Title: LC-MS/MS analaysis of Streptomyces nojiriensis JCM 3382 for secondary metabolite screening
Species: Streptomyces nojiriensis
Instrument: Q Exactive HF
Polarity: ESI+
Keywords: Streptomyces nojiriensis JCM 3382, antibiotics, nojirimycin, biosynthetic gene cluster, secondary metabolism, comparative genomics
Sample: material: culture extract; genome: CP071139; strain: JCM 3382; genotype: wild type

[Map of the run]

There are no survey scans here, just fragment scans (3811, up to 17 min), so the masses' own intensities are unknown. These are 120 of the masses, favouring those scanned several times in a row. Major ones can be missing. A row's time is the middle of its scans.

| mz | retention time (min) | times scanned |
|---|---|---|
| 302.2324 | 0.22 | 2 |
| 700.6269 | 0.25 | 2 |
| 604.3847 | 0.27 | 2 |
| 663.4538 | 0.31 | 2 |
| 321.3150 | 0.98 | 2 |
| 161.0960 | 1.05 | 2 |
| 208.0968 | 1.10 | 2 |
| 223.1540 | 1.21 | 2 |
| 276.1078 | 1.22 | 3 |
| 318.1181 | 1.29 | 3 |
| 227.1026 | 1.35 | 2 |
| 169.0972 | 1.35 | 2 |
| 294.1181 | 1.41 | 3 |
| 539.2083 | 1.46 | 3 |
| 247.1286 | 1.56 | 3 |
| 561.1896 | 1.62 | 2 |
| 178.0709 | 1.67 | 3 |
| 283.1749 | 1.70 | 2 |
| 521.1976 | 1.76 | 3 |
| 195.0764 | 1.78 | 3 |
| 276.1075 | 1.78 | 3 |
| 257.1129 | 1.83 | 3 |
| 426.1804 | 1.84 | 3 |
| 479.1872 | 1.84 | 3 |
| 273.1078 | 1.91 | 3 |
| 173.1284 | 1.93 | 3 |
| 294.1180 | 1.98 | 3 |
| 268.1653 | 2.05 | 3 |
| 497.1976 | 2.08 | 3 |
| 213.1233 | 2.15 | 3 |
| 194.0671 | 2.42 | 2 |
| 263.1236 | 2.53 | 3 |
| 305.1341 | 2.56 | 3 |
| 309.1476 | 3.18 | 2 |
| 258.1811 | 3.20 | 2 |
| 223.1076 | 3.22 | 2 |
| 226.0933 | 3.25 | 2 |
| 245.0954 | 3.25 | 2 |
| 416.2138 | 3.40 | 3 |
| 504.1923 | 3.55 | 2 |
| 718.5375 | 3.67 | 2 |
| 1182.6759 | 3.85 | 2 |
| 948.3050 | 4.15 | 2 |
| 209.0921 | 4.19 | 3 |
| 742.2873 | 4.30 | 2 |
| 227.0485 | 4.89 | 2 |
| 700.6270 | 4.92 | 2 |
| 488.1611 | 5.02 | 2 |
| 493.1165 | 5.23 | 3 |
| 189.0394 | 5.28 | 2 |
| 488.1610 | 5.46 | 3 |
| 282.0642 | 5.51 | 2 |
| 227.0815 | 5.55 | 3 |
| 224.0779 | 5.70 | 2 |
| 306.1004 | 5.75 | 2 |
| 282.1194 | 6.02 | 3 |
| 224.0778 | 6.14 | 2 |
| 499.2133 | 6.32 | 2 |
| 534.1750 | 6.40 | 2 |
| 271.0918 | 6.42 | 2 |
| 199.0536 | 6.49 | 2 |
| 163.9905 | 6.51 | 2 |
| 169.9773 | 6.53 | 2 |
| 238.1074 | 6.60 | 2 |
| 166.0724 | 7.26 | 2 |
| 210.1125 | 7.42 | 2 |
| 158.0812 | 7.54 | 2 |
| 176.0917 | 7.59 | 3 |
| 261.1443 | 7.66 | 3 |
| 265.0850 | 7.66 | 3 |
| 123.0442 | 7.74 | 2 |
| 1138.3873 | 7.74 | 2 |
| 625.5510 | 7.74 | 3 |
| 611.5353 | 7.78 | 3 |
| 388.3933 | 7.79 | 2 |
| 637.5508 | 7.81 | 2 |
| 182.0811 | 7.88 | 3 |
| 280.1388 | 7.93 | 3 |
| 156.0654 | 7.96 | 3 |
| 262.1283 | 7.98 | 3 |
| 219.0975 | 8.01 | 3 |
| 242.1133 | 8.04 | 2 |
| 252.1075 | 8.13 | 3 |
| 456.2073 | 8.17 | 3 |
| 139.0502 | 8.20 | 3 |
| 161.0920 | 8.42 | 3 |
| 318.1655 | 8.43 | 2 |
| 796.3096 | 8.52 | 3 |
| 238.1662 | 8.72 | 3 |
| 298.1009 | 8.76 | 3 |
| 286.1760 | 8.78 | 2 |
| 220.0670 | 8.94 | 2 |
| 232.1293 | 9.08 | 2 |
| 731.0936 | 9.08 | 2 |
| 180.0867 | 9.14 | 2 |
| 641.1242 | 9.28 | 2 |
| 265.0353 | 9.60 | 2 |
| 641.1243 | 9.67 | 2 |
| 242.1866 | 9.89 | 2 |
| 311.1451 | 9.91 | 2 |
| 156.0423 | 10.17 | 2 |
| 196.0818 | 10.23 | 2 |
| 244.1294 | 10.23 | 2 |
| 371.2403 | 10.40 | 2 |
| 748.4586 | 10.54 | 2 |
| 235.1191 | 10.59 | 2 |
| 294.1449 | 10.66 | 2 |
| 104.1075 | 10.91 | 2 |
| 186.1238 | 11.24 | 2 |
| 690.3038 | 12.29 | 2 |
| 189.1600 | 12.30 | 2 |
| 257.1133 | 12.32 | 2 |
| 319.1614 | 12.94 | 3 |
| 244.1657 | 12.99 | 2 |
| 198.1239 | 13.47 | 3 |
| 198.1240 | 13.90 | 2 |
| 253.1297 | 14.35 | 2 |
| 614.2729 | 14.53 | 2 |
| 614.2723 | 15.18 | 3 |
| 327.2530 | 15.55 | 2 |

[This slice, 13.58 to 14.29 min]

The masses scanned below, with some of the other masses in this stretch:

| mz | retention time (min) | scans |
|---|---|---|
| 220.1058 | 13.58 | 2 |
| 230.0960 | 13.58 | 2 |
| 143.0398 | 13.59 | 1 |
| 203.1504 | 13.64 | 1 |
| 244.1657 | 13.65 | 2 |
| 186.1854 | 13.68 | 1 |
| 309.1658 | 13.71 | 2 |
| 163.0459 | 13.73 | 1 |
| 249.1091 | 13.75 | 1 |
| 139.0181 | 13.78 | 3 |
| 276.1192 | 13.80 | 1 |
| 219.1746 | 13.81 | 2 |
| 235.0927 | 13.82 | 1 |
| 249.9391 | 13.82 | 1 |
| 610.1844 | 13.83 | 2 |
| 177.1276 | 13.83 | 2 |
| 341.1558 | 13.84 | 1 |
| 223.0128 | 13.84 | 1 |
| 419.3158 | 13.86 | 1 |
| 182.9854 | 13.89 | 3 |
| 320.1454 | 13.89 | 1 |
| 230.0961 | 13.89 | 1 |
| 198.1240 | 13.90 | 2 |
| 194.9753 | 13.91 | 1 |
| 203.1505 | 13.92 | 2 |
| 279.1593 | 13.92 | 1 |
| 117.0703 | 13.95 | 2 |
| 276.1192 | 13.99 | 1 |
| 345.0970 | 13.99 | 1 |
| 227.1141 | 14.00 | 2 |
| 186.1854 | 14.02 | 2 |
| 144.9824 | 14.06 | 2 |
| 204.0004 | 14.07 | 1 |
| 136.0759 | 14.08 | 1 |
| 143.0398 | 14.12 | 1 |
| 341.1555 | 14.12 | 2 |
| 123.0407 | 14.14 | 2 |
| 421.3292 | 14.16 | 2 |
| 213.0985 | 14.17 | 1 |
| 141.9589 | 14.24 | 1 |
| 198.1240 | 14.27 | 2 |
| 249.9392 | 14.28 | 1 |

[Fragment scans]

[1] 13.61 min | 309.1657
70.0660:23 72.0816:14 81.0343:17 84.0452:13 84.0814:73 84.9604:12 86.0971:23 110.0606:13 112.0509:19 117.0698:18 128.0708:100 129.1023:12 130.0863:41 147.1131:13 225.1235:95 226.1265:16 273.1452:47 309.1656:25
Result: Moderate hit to fructosyl-lysine, NC(CCCCNCC(=O)C(O)C(O)C(O)CO)C(=O)O; C12H24N2O7 as [M+H]+. The formula is firmer than the structure.
Peak assignments:
  81.0343 C5H5O+
  84.0814 C5H10N+
  86.0971 C5H12N+
  110.0606 C6H8NO+
  128.0708 C6H10NO2+
  130.0863 C6H12NO2+
  147.1131 C6H15N2O2+
  225.1235 C11H17N2O3+
  273.1452 C12H21N2O5+ (loss of 2 H2O)
  309.1656 C12H25N2O7+ precursor

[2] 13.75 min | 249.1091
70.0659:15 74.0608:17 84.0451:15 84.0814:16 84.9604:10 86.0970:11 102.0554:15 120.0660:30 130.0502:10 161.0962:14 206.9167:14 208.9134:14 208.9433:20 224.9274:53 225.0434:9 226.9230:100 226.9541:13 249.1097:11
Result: Tentative composition C9H17N2O6+. Some main peaks are unassigned, so the spectrum may be mixed.

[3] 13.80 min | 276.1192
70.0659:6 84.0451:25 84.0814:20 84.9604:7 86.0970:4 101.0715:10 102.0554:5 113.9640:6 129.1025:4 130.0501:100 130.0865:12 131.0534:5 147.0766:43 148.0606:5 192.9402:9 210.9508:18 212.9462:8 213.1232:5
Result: Composition C10H18N3O6+; not identified further. Estimated probability 1.00. Class: Carboxylic acids and derivatives.
Peak assignments:
  70.0659 C4H8N+
  84.0451 C4H6NO+
  84.0814 C5H10N+
  101.0715 C4H9N2O+
  102.0554 C4H8NO2+
  130.0501 C5H8NO3+
  130.0865 C6H12NO2+
  147.0766 C5H11N2O3+
  148.0606 C5H10NO4+

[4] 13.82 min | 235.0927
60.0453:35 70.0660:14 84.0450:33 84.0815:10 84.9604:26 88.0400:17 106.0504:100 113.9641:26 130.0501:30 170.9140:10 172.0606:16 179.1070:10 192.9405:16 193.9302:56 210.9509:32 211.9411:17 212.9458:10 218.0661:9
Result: [M+H]+ of C8H14N2O6; best candidate, uncertain: NC(CCC(=O)NC(CO)C(=O)O)C(=O)O. Estimated probability 0.59.
Peak assignments:
  60.0453 C2H6NO+
  70.0660 C4H8N+
  84.0450 C4H6NO+
  84.0815 C5H10N+
  88.0400 C3H6NO2+
  106.0504 C3H8NO3+
  130.0501 C5H8NO3+
  172.0606 C7H10NO4+ (loss of CH5NO2)
  218.0661 C8H12NO6+ (loss of NH3)
Ranked candidates for C8H14N2O6 [M+H]+:
  NC(CCC(=O)NC(CO)C(=O)O)C(=O)O, p=59%
  something else, p=41%

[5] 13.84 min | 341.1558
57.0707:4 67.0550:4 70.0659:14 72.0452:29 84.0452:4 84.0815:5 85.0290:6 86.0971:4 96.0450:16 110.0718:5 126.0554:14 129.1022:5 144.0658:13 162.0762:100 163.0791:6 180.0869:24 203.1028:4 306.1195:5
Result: C12H25N2O9+; most likely C12H24N2O9 as [M+H]+. No structure assigned. Estimated probability 0.95. Class: Organooxygen compounds.
Peak assignments:
  67.0550 C5H7+
  70.0659 C4H8N+
  72.0452 C3H6NO+
  84.0452 C4H6NO+
  84.0815 C5H10N+
  85.0290 C4H5O2+
  96.0450 C5H6NO+
  126.0554 C6H8NO2+
  129.1022 C6H13N2O+
  144.0658 C6H10NO3+
  162.0762 C6H12NO4+
  180.0869 C6H14NO5+
  306.1195 C12H20NO8+ (loss of H2O + NH3)

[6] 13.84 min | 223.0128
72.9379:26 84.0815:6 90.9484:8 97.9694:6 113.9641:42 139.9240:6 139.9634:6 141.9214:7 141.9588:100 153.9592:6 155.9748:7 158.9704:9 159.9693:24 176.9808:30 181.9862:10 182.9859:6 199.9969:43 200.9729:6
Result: Reads as inorganic or metal-containing ion. Estimated probability 0.80.

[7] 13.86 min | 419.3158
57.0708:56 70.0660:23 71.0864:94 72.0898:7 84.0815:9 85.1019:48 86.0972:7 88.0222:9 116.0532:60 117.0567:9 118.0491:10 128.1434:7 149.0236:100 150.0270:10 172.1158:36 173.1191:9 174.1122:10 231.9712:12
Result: Low-mass fragments fit 149.0236 C8H5O3+, 128.1434 C8H18N+, 85.1019 C6H13+, 84.0815 C5H10N+. Possible markers: 149.0236 (phthalate).

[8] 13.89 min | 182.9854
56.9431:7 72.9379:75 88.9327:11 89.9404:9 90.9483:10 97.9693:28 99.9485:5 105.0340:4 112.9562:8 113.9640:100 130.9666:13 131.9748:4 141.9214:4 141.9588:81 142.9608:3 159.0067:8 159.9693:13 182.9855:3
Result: Reads as inorganic or metal-containing ion. Estimated probability 0.80.

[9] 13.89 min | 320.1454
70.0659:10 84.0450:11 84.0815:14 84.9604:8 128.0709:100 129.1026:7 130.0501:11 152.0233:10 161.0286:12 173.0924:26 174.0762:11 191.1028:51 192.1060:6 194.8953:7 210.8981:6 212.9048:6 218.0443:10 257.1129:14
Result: Tentatively gamma-glutamyl-meso-diaminopimelic acid, NC(CCCC(NC(=O)CCC(N)C(=O)O)C(=O)O)C(=O)O or a related isomer (C12H21N3O7, [M+H]+). Estimated probability 0.51. Class: Carboxylic acids and derivatives.
Peak assignments:
  70.0659 C4H8N+
  84.0450 C4H6NO+
  84.0815 C5H10N+
  128.0709 C6H10NO2+
  129.1026 C6H13N2O+
  130.0501 C5H8NO3+
  173.0924 C7H13N2O3+
  174.0762 C7H12NO4+
  191.1028 C7H15N2O4+
Ranked candidates for C12H21N3O7 [M+H]+:
  gamma-glutamyl-meso-diaminopimelic acid, NC(CCCC(NC(=O)CCC(N)C(=O)O)C(=O)O)C(=O)O, p=30%
  something else, p=70%

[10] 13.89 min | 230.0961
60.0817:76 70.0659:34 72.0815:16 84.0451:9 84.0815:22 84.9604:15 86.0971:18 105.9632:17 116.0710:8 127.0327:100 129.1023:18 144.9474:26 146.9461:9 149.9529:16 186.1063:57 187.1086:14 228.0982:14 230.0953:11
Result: Tentative composition C9H16N3O2S+. Estimated probability 0.86.
Peak assignments:
  60.0817 C3H10N+
  70.0659 C4H8N+
  72.0815 C4H10N+
  84.0451 C4H6NO+
  84.0815 C5H10N+
  86.0971 C5H12N+
  116.0710 C5H10NO2+
  127.0327 C5H7N2S+
  129.1023 C6H13N2O+
  186.1063 C8H16N3S+ (loss of CO2)
  230.0953 C9H16N3O2S+ precursor

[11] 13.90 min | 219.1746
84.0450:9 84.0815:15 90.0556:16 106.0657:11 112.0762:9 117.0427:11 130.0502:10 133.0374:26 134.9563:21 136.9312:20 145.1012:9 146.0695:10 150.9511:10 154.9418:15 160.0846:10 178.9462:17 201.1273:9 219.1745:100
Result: No confident match or formula.

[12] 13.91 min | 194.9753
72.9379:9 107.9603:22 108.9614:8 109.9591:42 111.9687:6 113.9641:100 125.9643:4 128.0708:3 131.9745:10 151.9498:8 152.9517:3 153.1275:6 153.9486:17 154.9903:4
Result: Reads as inorganic or metal-containing ion. Estimated probability 0.80.

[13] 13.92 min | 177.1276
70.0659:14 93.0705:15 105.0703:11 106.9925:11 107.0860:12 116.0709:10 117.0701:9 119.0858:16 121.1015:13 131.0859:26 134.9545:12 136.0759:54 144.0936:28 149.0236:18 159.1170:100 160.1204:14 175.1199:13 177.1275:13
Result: Neutral losses: H2O to 159.1170, C2H6O to 131.0859. Low-mass fragments fit 159.1170 C12H15+, 131.0859 C10H11+, 121.1015 C9H13+, 119.0858 C9H11+, 117.0701 C9H9+, 107.0860 C8H11+, 105.0703 C8H9+, 93.0705 C7H9+.

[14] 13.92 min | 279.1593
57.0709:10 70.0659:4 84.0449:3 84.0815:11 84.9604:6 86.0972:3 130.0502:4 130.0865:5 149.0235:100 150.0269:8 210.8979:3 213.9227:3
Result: Low-mass fragments fit 149.0235 C8H5O3+, 130.0865 C6H12NO2+, 84.0815 C5H10N+. Possible markers: 149.0235 (phthalate).

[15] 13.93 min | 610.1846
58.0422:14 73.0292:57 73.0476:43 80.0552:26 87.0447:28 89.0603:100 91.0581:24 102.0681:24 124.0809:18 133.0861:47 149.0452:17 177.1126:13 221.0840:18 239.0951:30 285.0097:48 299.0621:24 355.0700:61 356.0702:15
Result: Low-mass fragments fit 149.0452 C5H9O5+, 133.0861 C6H13O3+, 89.0603 C4H9O2+, 87.0447 C4H7O2+. Possible markers: 133.0861 (polyethylene glycol unit), 89.0603 (polyethylene glycol unit).

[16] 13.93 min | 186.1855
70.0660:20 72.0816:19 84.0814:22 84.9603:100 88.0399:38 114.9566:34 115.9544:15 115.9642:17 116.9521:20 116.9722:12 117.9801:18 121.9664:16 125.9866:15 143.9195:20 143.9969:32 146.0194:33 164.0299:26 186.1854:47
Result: Low-mass fragments fit 84.0814 C5H10N+. Possible markers: 84.0814 (lysine or pipecolate immonium).

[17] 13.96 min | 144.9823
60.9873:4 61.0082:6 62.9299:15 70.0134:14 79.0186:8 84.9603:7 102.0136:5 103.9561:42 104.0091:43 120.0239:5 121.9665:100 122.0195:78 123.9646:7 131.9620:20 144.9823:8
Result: Probably not a sample metabolite as such: iron adduct ion, FeC3H7NO2+. Estimated probability 0.96.

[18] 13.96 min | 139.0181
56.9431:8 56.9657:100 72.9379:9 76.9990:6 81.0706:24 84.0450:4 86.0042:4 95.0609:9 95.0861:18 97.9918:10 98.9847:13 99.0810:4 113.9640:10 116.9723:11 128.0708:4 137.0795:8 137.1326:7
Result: Unassigned.

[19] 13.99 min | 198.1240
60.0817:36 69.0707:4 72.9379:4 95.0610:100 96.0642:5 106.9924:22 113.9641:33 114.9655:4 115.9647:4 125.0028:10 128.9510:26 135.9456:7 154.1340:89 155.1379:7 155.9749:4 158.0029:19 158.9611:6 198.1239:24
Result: Tentative composition C9H16N3O2+. Estimated probability 0.56.
Peak assignments:
  60.0817 C3H10N+
  69.0707 C5H9+
  95.0610 C5H7N2+
  154.1340 C8H16N3+ (loss of CO2)
  198.1239 C9H16N3O2+ precursor
Ranked candidates for C9H15N3O2 [M+H]+:
  Hercynine, C[N+](C)(C)C(Cc1cnc[nH]1)C(=O)[O-], p=26%
  something else, p=74%

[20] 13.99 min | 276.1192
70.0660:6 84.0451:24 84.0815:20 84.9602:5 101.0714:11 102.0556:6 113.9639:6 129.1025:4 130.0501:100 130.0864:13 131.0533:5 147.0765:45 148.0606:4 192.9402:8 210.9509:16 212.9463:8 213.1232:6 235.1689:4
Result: Composition C10H18N3O6+; not identified further. Estimated probability 1.00. Class: Carboxylic acids and derivatives.
Peak assignments:
  70.0660 C4H8N+
  84.0451 C4H6NO+
  84.0815 C5H10N+
  101.0714 C4H9N2O+
  102.0556 C4H8NO2+
  129.1025 C6H13N2O+
  130.0501 C5H8NO3+
  130.0864 C6H12NO2+
  147.0765 C5H11N2O3+
  148.0606 C5H10NO4+

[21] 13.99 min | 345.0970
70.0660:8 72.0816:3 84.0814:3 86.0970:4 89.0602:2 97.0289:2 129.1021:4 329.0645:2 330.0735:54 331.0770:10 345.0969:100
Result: Low-mass fragments fit 86.0970 C5H12N+, 84.0814 C5H10N+.

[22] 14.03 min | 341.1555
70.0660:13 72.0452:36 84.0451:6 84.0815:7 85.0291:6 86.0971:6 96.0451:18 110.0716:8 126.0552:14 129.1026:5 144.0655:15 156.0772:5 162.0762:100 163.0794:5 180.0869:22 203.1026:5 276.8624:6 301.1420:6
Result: C12H25N2O9+; most likely C12H24N2O9 as [M+H]+. No structure assigned. Estimated probability 0.95. Class: Organooxygen compounds.
Peak assignments:
  70.0660 C4H8N+
  72.0452 C3H6NO+
  84.0451 C4H6NO+
  84.0815 C5H10N+
  85.0291 C4H5O2+
  86.0971 C5H12N+
  96.0451 C5H6NO+
  126.0552 C6H8NO2+
  129.1026 C6H13N2O+
  144.0655 C6H10NO3+
  162.0762 C6H12NO4+
  180.0869 C6H14NO5+
  203.1026 C8H15N2O4+

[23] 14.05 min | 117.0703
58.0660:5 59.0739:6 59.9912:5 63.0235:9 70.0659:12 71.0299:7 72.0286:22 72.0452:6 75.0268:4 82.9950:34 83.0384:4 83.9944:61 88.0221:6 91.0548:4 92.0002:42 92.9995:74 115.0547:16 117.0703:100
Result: Low-mass fragments fit 115.0547 C9H7+, 91.0548 C7H7+, 63.0235 C5H3+.

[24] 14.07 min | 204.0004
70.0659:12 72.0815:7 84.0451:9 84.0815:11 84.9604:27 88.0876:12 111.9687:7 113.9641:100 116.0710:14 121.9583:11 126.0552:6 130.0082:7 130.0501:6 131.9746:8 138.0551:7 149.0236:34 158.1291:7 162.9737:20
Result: Not annotated.

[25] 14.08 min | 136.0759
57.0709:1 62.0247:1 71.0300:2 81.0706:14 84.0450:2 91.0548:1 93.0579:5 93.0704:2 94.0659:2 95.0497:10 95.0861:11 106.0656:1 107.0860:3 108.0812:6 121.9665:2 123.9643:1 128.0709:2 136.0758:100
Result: Composition C8H10NO+; not identified further. Estimated probability 0.93.
Peak assignments:
  81.0706 C6H9+ (loss of C2HNO)
  84.0450 C4H6NO+ (loss of C4H4)
  91.0548 C7H7+ (loss of CH3NO)
  93.0579 C6H7N+•
  93.0704 C7H9+ (loss of HNCO)
  94.0659 C6H8N+ (loss of C2H2O)
  95.0497 C6H7O+ (loss of C2H3N)
  106.0656 C7H8N+ (loss of CH2O)
  108.0812 C7H10N+ (loss of CO)
  136.0758 C8H10NO+ precursor

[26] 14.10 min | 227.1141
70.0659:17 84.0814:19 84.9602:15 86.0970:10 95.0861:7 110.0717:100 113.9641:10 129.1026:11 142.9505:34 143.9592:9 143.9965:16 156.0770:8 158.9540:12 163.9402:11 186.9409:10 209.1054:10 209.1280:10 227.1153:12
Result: C9H15N4O3+; most likely C9H14N4O3 as [M+H]+. No structure assigned. Estimated probability 0.98.
Peak assignments:
  70.0659 C4H8N+
  84.0814 C5H10N+
  86.0970 C5H12N+
  95.0861 C7H11+
  110.0717 C5H8N3+
  129.1026 C6H13N2O+ (loss of C3H2N2O2)
  156.0770 C6H10N3O2+ (loss of C3H5NO)
  227.1153 C9H15N4O3+ precursor

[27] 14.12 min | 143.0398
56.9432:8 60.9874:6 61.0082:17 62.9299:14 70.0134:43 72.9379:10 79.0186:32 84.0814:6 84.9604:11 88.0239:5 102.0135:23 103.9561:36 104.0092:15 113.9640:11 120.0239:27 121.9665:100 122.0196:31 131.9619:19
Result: Unknown.

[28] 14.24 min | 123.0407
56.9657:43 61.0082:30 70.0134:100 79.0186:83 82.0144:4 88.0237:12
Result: Probably not a sample metabolite as such: magnesium adduct ion, MgC4H7N2O+. Estimated probability 0.75.

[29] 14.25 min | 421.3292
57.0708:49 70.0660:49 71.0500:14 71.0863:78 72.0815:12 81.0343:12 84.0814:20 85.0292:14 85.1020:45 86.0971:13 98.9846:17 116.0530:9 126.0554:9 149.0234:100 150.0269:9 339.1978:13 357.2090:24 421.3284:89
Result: Low-mass fragments fit 149.0234 C8H5O3+, 126.0554 C6H8NO2+, 86.0971 C5H12N+, 85.0292 C4H5O2+, 84.0814 C5H10N+. Possible markers: 149.0234 (phthalate), 84.0814 (lysine or pipecolate immonium).

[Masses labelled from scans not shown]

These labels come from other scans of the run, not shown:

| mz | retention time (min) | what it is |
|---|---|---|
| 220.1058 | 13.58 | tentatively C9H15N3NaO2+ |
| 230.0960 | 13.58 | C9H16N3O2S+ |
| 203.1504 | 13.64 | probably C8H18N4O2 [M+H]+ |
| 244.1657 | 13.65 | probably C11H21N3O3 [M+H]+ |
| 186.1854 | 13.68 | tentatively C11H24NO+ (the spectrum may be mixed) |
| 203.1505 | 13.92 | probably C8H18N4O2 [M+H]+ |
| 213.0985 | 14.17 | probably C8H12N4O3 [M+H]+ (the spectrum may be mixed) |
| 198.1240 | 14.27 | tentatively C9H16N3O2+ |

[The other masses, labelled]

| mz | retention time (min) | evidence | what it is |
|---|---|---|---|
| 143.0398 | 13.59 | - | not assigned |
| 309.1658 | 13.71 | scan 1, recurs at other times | tentatively fructosyl-lysine or an isomer, C12H24N2O7 [M+H]+ (perhaps background, or a peak's tail) |
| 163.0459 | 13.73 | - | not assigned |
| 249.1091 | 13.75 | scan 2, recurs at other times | tentatively C9H17N2O6+ (the spectrum may be mixed) (perhaps background, or a peak's tail) |
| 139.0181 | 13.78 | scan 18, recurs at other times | not assigned (perhaps background, or a peak's tail) |
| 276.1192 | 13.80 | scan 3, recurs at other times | C10H18N3O6+ (perhaps background, or a peak's tail) |
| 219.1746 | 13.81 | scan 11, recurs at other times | not assigned (perhaps background, or a peak's tail) |
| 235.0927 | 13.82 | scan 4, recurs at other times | tentatively NC(CCC(=O)NC(CO)C(=O)O)C(=O)O, C8H14N2O6 [M+H]+ (perhaps background, or a peak's tail) |
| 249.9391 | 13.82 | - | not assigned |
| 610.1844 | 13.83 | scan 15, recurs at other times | not assigned (perhaps background, or a peak's tail) |
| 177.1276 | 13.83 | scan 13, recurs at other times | not assigned (perhaps background, or a peak's tail) |
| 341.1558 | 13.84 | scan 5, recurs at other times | probably C12H24N2O9 [M+H]+ (perhaps background, or a peak's tail) |
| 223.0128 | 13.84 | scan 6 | probably an inorganic or metal-containing ion |
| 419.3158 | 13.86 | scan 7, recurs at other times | not assigned (perhaps background, or a peak's tail) |
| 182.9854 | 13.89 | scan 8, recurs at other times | probably an inorganic or metal-containing ion (perhaps background, or a peak's tail) |
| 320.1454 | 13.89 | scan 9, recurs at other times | tentatively gamma-glutamyl-meso-diaminopimelic acid or an isomer, C12H21N3O7 [M+H]+ (perhaps background, or a peak's tail) |
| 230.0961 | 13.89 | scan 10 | tentatively C9H16N3O2S+ |
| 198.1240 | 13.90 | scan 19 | tentatively C9H16N3O2+ |
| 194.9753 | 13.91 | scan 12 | probably an inorganic or metal-containing ion |
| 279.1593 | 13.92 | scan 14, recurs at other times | not assigned (perhaps background, or a peak's tail) |
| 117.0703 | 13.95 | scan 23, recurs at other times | not assigned (perhaps background, or a peak's tail) |
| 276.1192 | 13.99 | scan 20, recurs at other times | C10H18N3O6+ (perhaps background, or a peak's tail) |
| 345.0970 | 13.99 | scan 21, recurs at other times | not assigned (perhaps background, or a peak's tail) |
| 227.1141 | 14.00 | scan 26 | probably C9H14N4O3 [M+H]+ |
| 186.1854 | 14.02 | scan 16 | not assigned |
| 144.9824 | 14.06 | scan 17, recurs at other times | probably an iron adduct ion (perhaps background, or a peak's tail) |
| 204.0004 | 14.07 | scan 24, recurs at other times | not assigned (perhaps background, or a peak's tail) |
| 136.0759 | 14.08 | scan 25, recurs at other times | C8H10NO+ (perhaps background, or a peak's tail) |
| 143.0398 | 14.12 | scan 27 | not assigned |
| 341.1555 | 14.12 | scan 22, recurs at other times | probably C12H24N2O9 [M+H]+ (perhaps background, or a peak's tail) |
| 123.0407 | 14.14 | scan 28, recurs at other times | probably a magnesium adduct ion (perhaps background, or a peak's tail) |
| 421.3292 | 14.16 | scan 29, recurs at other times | not assigned (perhaps background, or a peak's tail) |
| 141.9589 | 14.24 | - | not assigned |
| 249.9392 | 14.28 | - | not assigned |